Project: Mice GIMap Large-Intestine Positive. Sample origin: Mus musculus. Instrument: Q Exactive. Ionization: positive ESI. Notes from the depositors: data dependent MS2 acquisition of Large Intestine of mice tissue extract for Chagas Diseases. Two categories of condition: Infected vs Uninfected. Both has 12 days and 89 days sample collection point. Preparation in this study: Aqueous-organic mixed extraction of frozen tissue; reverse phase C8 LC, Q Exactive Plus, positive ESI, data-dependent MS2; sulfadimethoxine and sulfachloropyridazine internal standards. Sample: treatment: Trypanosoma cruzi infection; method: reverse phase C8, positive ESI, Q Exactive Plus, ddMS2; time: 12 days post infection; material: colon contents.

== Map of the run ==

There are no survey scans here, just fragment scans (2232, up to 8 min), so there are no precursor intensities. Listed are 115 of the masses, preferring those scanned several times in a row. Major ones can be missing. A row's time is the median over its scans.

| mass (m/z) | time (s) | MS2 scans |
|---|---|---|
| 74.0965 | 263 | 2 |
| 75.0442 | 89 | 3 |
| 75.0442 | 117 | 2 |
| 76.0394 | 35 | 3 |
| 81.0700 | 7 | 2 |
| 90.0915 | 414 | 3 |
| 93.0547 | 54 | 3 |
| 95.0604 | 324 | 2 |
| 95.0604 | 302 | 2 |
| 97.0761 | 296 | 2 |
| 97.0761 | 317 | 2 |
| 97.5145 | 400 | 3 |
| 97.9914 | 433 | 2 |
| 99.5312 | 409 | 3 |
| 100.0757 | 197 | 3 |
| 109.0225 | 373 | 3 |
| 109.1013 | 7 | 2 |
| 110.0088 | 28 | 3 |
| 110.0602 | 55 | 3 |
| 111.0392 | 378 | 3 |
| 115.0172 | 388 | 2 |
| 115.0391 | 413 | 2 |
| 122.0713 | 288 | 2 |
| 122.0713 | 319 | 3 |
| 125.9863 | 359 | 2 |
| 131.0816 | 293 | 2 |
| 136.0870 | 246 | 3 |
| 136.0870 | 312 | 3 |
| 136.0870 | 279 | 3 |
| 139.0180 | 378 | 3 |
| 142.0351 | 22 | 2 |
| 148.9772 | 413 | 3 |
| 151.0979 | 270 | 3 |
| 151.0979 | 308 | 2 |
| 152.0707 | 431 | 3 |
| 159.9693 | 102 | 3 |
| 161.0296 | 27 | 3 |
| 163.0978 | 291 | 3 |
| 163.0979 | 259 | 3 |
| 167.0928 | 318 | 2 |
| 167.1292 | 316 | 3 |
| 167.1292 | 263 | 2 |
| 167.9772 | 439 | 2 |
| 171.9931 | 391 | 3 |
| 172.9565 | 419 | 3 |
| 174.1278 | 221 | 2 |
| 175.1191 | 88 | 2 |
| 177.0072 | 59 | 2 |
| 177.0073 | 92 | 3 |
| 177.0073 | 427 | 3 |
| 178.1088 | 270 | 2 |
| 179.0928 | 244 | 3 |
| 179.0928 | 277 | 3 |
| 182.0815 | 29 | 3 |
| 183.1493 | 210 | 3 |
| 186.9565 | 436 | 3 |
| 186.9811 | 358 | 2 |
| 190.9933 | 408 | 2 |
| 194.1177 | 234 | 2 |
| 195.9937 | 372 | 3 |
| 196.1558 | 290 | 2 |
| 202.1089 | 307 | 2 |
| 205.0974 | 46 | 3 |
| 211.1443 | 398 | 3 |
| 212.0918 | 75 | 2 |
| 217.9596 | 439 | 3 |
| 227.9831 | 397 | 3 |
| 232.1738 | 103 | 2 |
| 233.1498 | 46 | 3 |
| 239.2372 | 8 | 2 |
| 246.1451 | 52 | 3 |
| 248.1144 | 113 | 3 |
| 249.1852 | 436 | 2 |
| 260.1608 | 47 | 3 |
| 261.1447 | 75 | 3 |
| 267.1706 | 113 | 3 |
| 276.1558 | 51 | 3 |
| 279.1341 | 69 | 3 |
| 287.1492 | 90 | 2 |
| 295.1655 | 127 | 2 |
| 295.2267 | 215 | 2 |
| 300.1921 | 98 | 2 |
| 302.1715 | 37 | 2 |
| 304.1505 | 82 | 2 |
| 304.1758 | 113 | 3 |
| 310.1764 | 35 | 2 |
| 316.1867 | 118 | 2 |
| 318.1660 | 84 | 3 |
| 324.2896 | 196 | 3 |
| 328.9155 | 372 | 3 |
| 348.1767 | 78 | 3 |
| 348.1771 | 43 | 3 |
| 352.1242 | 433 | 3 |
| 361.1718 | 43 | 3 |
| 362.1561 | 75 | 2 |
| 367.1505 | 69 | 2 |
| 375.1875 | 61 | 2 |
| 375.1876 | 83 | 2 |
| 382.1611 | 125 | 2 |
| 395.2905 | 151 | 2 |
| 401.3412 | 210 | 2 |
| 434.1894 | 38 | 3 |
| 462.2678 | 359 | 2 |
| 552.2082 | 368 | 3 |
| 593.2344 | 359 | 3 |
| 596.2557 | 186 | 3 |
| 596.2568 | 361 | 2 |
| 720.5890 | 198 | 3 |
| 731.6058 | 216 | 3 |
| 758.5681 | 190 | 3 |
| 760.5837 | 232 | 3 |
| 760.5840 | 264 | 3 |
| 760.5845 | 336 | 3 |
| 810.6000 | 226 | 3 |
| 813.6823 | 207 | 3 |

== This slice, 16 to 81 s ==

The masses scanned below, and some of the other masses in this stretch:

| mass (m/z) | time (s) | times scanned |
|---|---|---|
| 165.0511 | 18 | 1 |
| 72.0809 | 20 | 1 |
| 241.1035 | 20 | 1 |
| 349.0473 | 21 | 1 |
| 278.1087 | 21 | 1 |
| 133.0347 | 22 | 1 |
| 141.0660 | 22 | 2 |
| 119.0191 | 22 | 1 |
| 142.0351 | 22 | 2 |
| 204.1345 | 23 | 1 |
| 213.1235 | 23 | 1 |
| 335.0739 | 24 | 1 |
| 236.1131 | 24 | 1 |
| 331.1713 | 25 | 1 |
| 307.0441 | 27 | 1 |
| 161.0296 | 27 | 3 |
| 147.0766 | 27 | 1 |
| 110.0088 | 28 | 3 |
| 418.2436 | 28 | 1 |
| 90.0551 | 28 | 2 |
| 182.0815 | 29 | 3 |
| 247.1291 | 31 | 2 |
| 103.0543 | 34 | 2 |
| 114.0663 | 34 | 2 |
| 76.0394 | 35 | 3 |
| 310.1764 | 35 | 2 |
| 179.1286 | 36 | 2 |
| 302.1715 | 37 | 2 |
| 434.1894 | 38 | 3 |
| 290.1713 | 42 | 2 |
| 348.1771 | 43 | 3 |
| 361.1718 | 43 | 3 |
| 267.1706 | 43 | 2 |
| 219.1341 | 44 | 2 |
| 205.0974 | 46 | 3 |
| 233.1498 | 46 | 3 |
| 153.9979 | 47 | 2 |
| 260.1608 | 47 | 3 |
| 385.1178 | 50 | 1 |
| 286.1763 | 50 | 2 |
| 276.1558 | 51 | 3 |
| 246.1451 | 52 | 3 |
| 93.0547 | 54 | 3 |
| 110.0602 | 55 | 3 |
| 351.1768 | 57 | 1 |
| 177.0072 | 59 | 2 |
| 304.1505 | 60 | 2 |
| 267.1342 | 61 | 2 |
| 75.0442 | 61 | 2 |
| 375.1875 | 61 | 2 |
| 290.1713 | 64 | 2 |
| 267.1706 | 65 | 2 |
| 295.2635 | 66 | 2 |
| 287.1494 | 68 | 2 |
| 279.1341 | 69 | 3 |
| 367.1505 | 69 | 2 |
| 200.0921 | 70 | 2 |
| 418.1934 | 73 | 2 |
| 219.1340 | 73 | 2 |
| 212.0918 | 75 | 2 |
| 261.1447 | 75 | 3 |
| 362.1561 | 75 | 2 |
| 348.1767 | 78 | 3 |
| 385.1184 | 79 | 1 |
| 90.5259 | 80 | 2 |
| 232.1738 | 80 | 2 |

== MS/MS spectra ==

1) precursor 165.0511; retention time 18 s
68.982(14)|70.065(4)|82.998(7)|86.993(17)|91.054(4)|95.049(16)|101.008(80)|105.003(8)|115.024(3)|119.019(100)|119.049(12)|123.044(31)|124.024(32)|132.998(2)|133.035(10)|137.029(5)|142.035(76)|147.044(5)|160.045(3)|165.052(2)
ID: Probably not a sample metabolite as such: magnesium adduct ion, MgC6H9N2O2+. (p = 0.59)

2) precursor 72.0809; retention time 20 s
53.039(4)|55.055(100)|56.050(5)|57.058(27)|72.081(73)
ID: Ion formula C4H10N+; adduct and structure open. (p = 1.00).
Peaks: 55.055 C4H7+; 56.050 C3H6N+; 72.081 precursor

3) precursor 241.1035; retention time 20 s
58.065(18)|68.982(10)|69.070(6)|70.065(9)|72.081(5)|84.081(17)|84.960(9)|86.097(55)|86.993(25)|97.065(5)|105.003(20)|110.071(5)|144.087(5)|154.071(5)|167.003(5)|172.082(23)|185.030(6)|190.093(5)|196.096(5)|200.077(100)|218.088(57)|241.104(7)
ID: Low-mass fragments fit 97.065 C6H9O+, 69.070 C5H9+.

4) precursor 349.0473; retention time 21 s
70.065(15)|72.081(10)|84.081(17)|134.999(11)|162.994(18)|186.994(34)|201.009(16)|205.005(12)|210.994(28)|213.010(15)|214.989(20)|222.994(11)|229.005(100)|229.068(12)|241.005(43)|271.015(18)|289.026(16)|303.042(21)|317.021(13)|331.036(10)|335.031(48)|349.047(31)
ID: Reads as metal adduct ion. (p = 0.53)

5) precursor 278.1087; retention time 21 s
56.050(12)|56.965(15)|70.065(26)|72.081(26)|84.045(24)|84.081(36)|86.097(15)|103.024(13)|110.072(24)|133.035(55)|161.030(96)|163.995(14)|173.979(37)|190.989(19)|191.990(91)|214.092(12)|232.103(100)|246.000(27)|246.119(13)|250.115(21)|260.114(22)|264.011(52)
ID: Precursor loses CO to 250.115, CH2O2 to 232.103, CH2O2 + H2O to 214.092. Low-mass fragments fit 110.072 C5H8N3+, 72.081 C4H10N+, 70.065 C4H8N+, 56.050 C3H6N+. Often a marker: 110.072 (histidine immonium), 70.065 (proline immonium); isomers are possible.

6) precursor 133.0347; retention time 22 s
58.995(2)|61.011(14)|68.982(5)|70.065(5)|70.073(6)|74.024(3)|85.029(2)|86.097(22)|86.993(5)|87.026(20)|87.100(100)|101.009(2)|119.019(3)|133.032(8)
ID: Unassigned.

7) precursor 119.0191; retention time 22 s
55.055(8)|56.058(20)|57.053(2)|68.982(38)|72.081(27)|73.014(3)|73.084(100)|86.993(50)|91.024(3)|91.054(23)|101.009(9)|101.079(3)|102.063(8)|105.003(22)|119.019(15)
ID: Precursor loses CH4O to 86.993.

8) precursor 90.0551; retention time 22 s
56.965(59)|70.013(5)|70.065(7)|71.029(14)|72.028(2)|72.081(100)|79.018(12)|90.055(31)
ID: Ion formula C3H8NO2+; adduct and structure open. Some main peaks are unassigned, so the spectrum may be mixed.

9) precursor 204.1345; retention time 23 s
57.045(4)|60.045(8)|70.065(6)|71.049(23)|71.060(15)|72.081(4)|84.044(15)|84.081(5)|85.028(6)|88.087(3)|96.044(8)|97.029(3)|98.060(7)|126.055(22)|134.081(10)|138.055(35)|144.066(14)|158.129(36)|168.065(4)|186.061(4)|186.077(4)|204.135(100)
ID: C8H18N3O3+; most likely C8H17N3O3 as [M+H]+. No structure assigned. A better scan would help confirm this. (p = 0.79).
Peaks: 57.045 C2H5N2+; 60.045 C2H6NO+; 70.065 C4H8N+; 71.049 C4H7O+; 71.060 C3H7N2+; 72.081 C4H10N+; 84.044 C4H6NO+; 84.081 C5H10N+; 85.028 C4H5O2+; 88.087 C3H10N3+; 96.044 C5H6NO+; 97.029 C5H5O2+; 98.060 C5H8NO+; 126.055 C6H8NO2+; 134.081 C5H12NO3+; 144.066 C6H10NO3+; 158.129 C7H16N3O+; 204.135 precursor
Structure candidates for C8H17N3O3 [M+H]+, most likely first: CN=C(NC)NCCCC(O)C(=O)O (in silico) 0.12; none of these 0.88

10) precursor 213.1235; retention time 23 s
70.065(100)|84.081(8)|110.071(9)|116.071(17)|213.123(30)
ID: Likely Pro-Pro, O=C(O)C1CCCN1C(=O)C1CCCN1 or a close isomer (C10H16N2O3, [M+H]+). (p = 0.77).
Peaks: 70.065 C4H8N+; 84.081 C5H10N+; 116.071 C5H10NO2+; 213.123 precursor

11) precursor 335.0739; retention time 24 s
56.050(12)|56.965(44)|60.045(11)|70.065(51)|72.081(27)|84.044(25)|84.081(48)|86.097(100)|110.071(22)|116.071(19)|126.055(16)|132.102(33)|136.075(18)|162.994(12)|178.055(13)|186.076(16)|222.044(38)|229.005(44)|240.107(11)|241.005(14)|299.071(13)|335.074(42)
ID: Low-mass fragments fit 132.102 C6H14NO2+, 126.055 C6H8NO2+, 116.071 C5H10NO2+, 110.071 C5H8N3+, 86.097 C5H12N+, 84.081 C5H10N+, 84.044 C4H6NO+, 72.081 C4H10N+, 70.065 C4H8N+, 60.045 C2H6NO+, 56.050 C3H6N+. Often a marker: 110.071 (histidine immonium), 86.097 (leucine or isoleucine immonium), 84.081 (lysine or pipecolate immonium); isomers are possible.

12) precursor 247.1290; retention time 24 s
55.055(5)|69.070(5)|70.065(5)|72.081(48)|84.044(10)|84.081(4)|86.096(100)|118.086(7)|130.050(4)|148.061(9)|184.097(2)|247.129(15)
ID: Likely Val-Glu, CC(C)C(N)C(=O)NC(CCC(=O)O)C(=O)O or a close isomer (C10H18N2O5, [M+H]+). (p = 0.71).
Peaks: 55.055 C4H7+; 69.070 C5H9+; 70.065 C4H8N+; 72.081 C4H10N+; 84.044 C4H6NO+; 84.081 C5H10N+; 86.096 C5H12N+; 118.086 C5H12NO2+; 148.061 C5H10NO4+; 247.129 precursor

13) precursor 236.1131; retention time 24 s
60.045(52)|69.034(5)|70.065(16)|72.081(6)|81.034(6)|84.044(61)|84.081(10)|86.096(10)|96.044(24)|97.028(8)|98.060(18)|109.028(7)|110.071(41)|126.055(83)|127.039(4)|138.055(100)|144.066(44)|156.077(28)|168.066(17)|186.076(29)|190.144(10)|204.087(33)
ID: [M+H]+ of C9H17NO6; a weak lead is Methyl 2-acetamido-2-deoxy-glucopyranoside, COC1OC(CO)C(O)C(O)C1NC(C)=O or something close to it. (p = 0.68).
Peaks: 60.045 C2H6NO+; 69.034 C4H5O+; 70.065 C4H8N+; 72.081 C4H10N+; 81.034 C5H5O+; 84.044 C4H6NO+; 84.081 C5H10N+; 86.096 C5H12N+; 96.044 C5H6NO+; 97.028 C5H5O2+; 98.060 C5H8NO+; 109.028 C6H5O2+; 126.055 C6H8NO2+; 127.039 C6H7O3+; 138.055 C7H8NO2+; 144.066 C6H10NO3+; 168.066 C8H10NO3+; 186.076 C8H12NO4+; 204.087 C8H14NO5+
Structure candidates for C9H17NO6 [M+H]+, most likely first: Methyl 2-acetamido-2-deoxy-glucopyranoside, COC1OC(CO)C(O)C(O)C1NC(C)=O 0.20; COC1C(O)C(CO)OC(O)C1NC(C)=O 0.03; none of these 0.77

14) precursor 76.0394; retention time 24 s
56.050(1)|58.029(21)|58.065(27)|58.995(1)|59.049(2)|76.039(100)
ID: C2H6NO2+; most likely C2H5NO2 as [M+H]+. No structure assigned.

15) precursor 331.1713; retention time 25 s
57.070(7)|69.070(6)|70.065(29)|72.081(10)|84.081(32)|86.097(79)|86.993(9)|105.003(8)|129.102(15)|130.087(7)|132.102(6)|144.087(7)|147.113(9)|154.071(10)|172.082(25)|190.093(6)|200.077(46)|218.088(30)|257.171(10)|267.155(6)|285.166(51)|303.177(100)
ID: Precursor loses CO to 303.177, CH2O2 to 285.166. Low-mass fragments fit 147.113 C6H15N2O2+, 132.102 C6H14NO2+, 130.087 C6H12NO2+, 129.102 C6H13N2O+, 86.097 C5H12N+, 84.081 C5H10N+, 72.081 C4H10N+, 70.065 C4H8N+, 69.070 C5H9+, 57.070 C4H9+. Often a marker: 86.097 (leucine or isoleucine immonium), 84.081 (lysine or pipecolate immonium), 70.065 (proline immonium); isomers are possible.

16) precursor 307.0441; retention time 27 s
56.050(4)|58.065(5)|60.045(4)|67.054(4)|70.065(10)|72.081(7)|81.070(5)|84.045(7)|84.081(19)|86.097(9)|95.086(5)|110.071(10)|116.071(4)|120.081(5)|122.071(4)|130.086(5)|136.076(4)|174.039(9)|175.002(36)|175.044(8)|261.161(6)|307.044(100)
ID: Tentatively Inosine, O=c1nc[nH]c2c1ncn2C1OC(CO)C(O)C1O (C10H12N4O5, [M+K]+). This ion alone may not settle the call. (p = 0.67).
Peaks: 56.050 C3H6N+; 58.065 C3H8N+; 60.045 C2H6NO+; 67.054 C5H7+; 70.065 C4H8N+; 72.081 C4H10N+; 81.070 C6H9+; 84.045 C4H6NO+; 84.081 C5H10N+; 95.086 C7H11+; 110.071 C5H8N3+; 116.071 C5H10NO2+; 120.081 C8H10N+; 122.071 C6H8N3+; 136.076 C8H10NO+; 174.039 C6H8NO5+; 175.002 C5H4KN4O+; 307.044 precursor

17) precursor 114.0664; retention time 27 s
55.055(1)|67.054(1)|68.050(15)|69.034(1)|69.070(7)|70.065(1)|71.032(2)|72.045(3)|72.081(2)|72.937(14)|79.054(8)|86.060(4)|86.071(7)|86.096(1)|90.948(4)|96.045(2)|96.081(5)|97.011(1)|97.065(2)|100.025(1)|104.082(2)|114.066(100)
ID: Ion formula C4H8N3O+; adduct and structure open.

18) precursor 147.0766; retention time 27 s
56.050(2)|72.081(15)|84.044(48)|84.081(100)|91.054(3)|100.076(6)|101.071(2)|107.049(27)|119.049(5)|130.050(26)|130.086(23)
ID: Ion formula C5H11N2O3+; adduct and structure open.

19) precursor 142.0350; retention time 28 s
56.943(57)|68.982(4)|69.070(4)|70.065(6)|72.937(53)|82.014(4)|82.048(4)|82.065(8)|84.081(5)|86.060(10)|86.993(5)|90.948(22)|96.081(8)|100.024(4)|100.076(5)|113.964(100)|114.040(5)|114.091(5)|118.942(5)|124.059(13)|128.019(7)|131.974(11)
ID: No annotation.

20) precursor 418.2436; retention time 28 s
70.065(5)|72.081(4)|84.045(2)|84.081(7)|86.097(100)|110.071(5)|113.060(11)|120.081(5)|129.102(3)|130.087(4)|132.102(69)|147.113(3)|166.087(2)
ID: Best ion formula, uncertain: C20H36NO8+. (p = 0.57).
Peaks: 70.065 C4H8N+; 84.081 C5H10N+; 86.097 C5H12N+; 113.060 C6H9O2+; 120.081 C8H10N+; 132.102 C6H14NO2+

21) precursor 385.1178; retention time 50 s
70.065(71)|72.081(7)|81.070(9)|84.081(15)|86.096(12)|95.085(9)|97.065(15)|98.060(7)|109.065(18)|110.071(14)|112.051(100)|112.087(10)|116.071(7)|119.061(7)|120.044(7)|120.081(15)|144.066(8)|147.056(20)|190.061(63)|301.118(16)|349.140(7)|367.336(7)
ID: Formula candidates: C15H21N4O6S+ 0.68; C18H18ClN6O2+ 0.31. If right, neutral C15H20N4O6S, [M+H]+. Under C15H21N4O6S+: assigned product ions: 190.061 C9H8N3O2+, 147.056 C8H7N2O+, 144.066 C6H10NO3+, 120.081 C8H10N+, 120.044 C7H6NO+, 119.061 C7H7N2+, 116.071 C5H10NO2+, 112.087 C5H10N3+, 112.051 C4H6N3O+, 110.071 C5H8N3+, 109.065 C7H9O+, 98.060 C5H8NO+, 97.065 C6H9O+, 95.085 C7H11+, 86.096 C5H12N+, 84.081 C5H10N+, 81.070 C6H9+, 72.081 C4H10N+, 70.065 C4H8N+.

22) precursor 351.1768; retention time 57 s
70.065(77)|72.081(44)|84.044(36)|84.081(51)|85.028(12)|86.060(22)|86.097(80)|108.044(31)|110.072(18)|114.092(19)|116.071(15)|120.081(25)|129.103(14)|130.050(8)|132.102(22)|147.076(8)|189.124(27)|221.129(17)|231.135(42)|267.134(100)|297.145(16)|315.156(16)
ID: Precursor loses 2 H2O to 315.156, 3 H2O to 297.145, C6H10O5 to 189.124. Formula candidates: C14H27N2O8+ 0.84. If right, neutral C14H26N2O8, [M+H]+. Under C14H27N2O8+: fragment formulas: 315.156 C14H23N2O6+, 297.145 C14H21N2O5+, 267.134 C13H19N2O4+, 231.135 C10H19N2O4+, 221.129 C12H17N2O2+, 189.124 C8H17N2O3+, 147.076 C5H11N2O3+, 132.102 C6H14NO2+, 130.050 C5H8NO3+, 129.103 C6H13N2O+, 120.081 C8H10N+, 116.071 C5H10NO2+, 114.092 C6H12NO+, 108.044 C6H6NO+, 86.097 C5H12N+, 86.060 C4H8NO+, 85.028 C4H5O2+, 84.081 C5H10N+, 84.044 C4H6NO+, 72.081 C4H10N+, 70.065 C4H8N+.

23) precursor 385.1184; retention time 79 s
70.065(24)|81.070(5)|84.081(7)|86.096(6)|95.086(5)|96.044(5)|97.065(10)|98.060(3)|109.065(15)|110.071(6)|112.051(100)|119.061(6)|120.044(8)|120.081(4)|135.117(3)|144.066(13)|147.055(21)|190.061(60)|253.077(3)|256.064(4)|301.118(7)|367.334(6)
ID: Low-mass fragments fit 144.066 C6H10NO3+, 119.061 C7H7N2+, 112.051 C4H6N3O+, 110.071 C5H8N3+, 109.065 C7H9O+, 97.065 C6H9O+, 96.044 C5H6NO+, 86.096 C5H12N+, 84.081 C5H10N+, 70.065 C4H8N+. Often a marker: 70.065 (proline immonium); isomers are possible. Formula candidates: C15H21N4O6S+ 0.21.

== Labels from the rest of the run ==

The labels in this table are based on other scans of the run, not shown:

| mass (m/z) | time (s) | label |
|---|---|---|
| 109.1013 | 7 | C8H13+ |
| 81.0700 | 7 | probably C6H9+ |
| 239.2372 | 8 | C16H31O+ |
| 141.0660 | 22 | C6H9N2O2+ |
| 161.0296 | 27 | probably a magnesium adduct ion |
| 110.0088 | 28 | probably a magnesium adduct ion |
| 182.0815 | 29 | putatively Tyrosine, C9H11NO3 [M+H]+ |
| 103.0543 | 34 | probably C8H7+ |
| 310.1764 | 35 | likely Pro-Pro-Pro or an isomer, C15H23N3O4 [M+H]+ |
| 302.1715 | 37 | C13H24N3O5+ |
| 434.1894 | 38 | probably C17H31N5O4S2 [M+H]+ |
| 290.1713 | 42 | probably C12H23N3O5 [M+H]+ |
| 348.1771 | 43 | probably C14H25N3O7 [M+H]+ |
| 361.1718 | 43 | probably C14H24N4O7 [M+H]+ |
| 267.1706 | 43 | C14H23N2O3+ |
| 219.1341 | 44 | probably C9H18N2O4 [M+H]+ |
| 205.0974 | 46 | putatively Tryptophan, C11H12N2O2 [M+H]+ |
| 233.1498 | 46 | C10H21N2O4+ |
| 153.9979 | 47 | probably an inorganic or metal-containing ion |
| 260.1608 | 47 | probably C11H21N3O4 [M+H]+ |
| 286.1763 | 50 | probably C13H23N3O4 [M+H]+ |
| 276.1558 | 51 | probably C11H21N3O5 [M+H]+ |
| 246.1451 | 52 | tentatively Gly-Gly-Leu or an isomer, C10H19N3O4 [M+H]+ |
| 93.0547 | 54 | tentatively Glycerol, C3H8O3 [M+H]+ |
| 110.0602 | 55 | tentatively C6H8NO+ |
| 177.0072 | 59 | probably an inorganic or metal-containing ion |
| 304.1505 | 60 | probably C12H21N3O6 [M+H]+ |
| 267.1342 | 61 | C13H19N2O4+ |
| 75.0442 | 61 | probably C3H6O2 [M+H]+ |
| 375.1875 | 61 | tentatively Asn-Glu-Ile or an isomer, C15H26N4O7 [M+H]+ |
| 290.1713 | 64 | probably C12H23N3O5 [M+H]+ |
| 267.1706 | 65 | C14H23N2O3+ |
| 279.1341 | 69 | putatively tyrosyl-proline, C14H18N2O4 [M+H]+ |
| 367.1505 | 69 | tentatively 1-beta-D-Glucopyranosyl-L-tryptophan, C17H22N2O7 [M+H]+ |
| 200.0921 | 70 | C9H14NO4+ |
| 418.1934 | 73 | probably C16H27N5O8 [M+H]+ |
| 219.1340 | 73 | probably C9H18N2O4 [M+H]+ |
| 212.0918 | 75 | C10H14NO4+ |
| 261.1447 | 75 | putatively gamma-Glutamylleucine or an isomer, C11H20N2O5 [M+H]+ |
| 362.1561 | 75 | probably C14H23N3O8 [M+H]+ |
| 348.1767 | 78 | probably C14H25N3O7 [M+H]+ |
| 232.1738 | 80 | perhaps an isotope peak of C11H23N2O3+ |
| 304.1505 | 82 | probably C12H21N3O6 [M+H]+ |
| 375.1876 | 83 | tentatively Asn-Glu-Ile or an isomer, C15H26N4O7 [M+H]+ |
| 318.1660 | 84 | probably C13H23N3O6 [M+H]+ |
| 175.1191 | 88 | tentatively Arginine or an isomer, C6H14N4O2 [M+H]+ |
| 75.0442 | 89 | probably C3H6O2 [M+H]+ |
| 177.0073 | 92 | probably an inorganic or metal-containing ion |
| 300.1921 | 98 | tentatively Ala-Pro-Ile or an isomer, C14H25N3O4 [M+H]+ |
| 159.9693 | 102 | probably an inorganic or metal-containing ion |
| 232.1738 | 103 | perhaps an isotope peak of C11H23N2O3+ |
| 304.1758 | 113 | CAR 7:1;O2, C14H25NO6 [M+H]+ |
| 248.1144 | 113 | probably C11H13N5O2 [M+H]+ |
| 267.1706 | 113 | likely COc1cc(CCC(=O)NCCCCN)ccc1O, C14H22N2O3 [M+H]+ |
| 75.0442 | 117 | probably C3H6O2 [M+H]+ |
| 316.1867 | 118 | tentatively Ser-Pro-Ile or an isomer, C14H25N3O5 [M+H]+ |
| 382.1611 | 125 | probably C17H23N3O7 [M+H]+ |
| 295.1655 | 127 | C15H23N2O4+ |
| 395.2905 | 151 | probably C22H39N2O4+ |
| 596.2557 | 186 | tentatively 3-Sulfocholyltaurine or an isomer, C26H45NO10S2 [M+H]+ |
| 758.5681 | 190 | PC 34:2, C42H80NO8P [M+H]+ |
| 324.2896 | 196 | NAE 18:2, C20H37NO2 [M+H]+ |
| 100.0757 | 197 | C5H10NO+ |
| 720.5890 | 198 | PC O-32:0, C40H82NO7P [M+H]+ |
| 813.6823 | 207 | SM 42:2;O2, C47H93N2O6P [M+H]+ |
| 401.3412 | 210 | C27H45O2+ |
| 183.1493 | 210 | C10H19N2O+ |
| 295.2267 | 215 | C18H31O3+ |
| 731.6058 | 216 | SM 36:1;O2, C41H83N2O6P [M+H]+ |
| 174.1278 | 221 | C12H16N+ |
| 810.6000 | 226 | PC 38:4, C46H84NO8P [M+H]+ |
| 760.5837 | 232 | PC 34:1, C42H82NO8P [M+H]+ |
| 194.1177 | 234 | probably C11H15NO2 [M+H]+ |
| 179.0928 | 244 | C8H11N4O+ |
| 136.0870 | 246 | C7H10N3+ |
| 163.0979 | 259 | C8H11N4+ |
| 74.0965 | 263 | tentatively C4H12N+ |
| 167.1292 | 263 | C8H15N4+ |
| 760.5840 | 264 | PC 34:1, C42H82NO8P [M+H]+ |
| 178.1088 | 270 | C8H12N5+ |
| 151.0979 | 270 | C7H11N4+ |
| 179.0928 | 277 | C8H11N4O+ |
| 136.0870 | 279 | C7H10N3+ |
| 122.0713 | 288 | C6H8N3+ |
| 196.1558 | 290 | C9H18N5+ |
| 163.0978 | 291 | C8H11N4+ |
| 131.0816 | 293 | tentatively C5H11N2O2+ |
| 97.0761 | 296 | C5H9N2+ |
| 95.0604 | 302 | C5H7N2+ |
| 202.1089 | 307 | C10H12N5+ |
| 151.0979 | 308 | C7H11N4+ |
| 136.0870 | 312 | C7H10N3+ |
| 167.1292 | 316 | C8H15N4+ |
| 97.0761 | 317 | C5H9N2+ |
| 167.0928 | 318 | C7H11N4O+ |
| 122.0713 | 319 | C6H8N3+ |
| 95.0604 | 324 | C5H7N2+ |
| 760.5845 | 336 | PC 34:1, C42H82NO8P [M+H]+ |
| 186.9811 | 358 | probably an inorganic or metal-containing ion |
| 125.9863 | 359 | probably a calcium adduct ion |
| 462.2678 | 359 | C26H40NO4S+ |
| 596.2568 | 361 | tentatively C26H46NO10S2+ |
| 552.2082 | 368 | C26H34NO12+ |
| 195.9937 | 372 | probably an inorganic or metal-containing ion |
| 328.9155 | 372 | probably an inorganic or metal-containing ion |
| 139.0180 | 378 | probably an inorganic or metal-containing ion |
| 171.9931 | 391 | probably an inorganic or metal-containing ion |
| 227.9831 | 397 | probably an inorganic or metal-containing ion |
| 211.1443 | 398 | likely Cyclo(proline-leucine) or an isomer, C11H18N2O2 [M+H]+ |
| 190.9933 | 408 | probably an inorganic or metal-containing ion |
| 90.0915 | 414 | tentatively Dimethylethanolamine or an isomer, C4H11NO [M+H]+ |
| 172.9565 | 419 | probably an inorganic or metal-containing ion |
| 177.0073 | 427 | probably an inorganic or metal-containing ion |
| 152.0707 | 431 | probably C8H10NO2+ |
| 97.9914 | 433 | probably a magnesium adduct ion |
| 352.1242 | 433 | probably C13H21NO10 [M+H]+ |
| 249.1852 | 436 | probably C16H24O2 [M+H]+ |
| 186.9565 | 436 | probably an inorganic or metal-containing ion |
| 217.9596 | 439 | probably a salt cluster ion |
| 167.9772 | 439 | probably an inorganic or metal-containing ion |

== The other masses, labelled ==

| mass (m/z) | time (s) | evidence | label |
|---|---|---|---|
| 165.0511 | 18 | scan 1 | probably a magnesium adduct ion |
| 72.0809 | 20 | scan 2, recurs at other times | C4H10N+ (perhaps background, or a peak's tail) |
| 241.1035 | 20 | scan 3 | unlabelled |
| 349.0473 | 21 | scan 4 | probably a metal adduct ion |
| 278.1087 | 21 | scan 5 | unlabelled |
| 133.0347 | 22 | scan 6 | unlabelled |
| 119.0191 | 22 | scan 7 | unlabelled |
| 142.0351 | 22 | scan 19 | unlabelled |
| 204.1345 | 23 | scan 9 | probably C8H17N3O3 [M+H]+ |
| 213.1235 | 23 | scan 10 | likely Pro-Pro or an isomer, C10H16N2O3 [M+H]+ |
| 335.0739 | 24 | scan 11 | unlabelled |
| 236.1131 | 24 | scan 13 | tentatively Methyl 2-acetamido-2-deoxy-glucopyranoside or an isomer, C9H17NO6 [M+H]+ |
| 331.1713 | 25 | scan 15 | unlabelled |
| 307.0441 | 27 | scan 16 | tentatively Inosine, C10H12N4O5 [M+K]+ |
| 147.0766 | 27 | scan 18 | probably C5H11N2O3+ |
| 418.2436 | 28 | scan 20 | tentatively C20H36NO8+ |
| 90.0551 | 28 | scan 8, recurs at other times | probably C3H8NO2+ (the spectrum may be mixed) (perhaps background, or a peak's tail) |
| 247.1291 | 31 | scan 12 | likely Val-Glu or an isomer, C10H18N2O5 [M+H]+ |
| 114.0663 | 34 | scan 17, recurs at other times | probably C4H8N3O+ (perhaps background, or a peak's tail) |
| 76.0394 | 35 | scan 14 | probably C2H5NO2 [M+H]+ |
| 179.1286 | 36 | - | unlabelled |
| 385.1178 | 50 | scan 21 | unlabelled |
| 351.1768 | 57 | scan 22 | unlabelled |
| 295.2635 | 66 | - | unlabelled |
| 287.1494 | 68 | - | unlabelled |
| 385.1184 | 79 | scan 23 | unlabelled |
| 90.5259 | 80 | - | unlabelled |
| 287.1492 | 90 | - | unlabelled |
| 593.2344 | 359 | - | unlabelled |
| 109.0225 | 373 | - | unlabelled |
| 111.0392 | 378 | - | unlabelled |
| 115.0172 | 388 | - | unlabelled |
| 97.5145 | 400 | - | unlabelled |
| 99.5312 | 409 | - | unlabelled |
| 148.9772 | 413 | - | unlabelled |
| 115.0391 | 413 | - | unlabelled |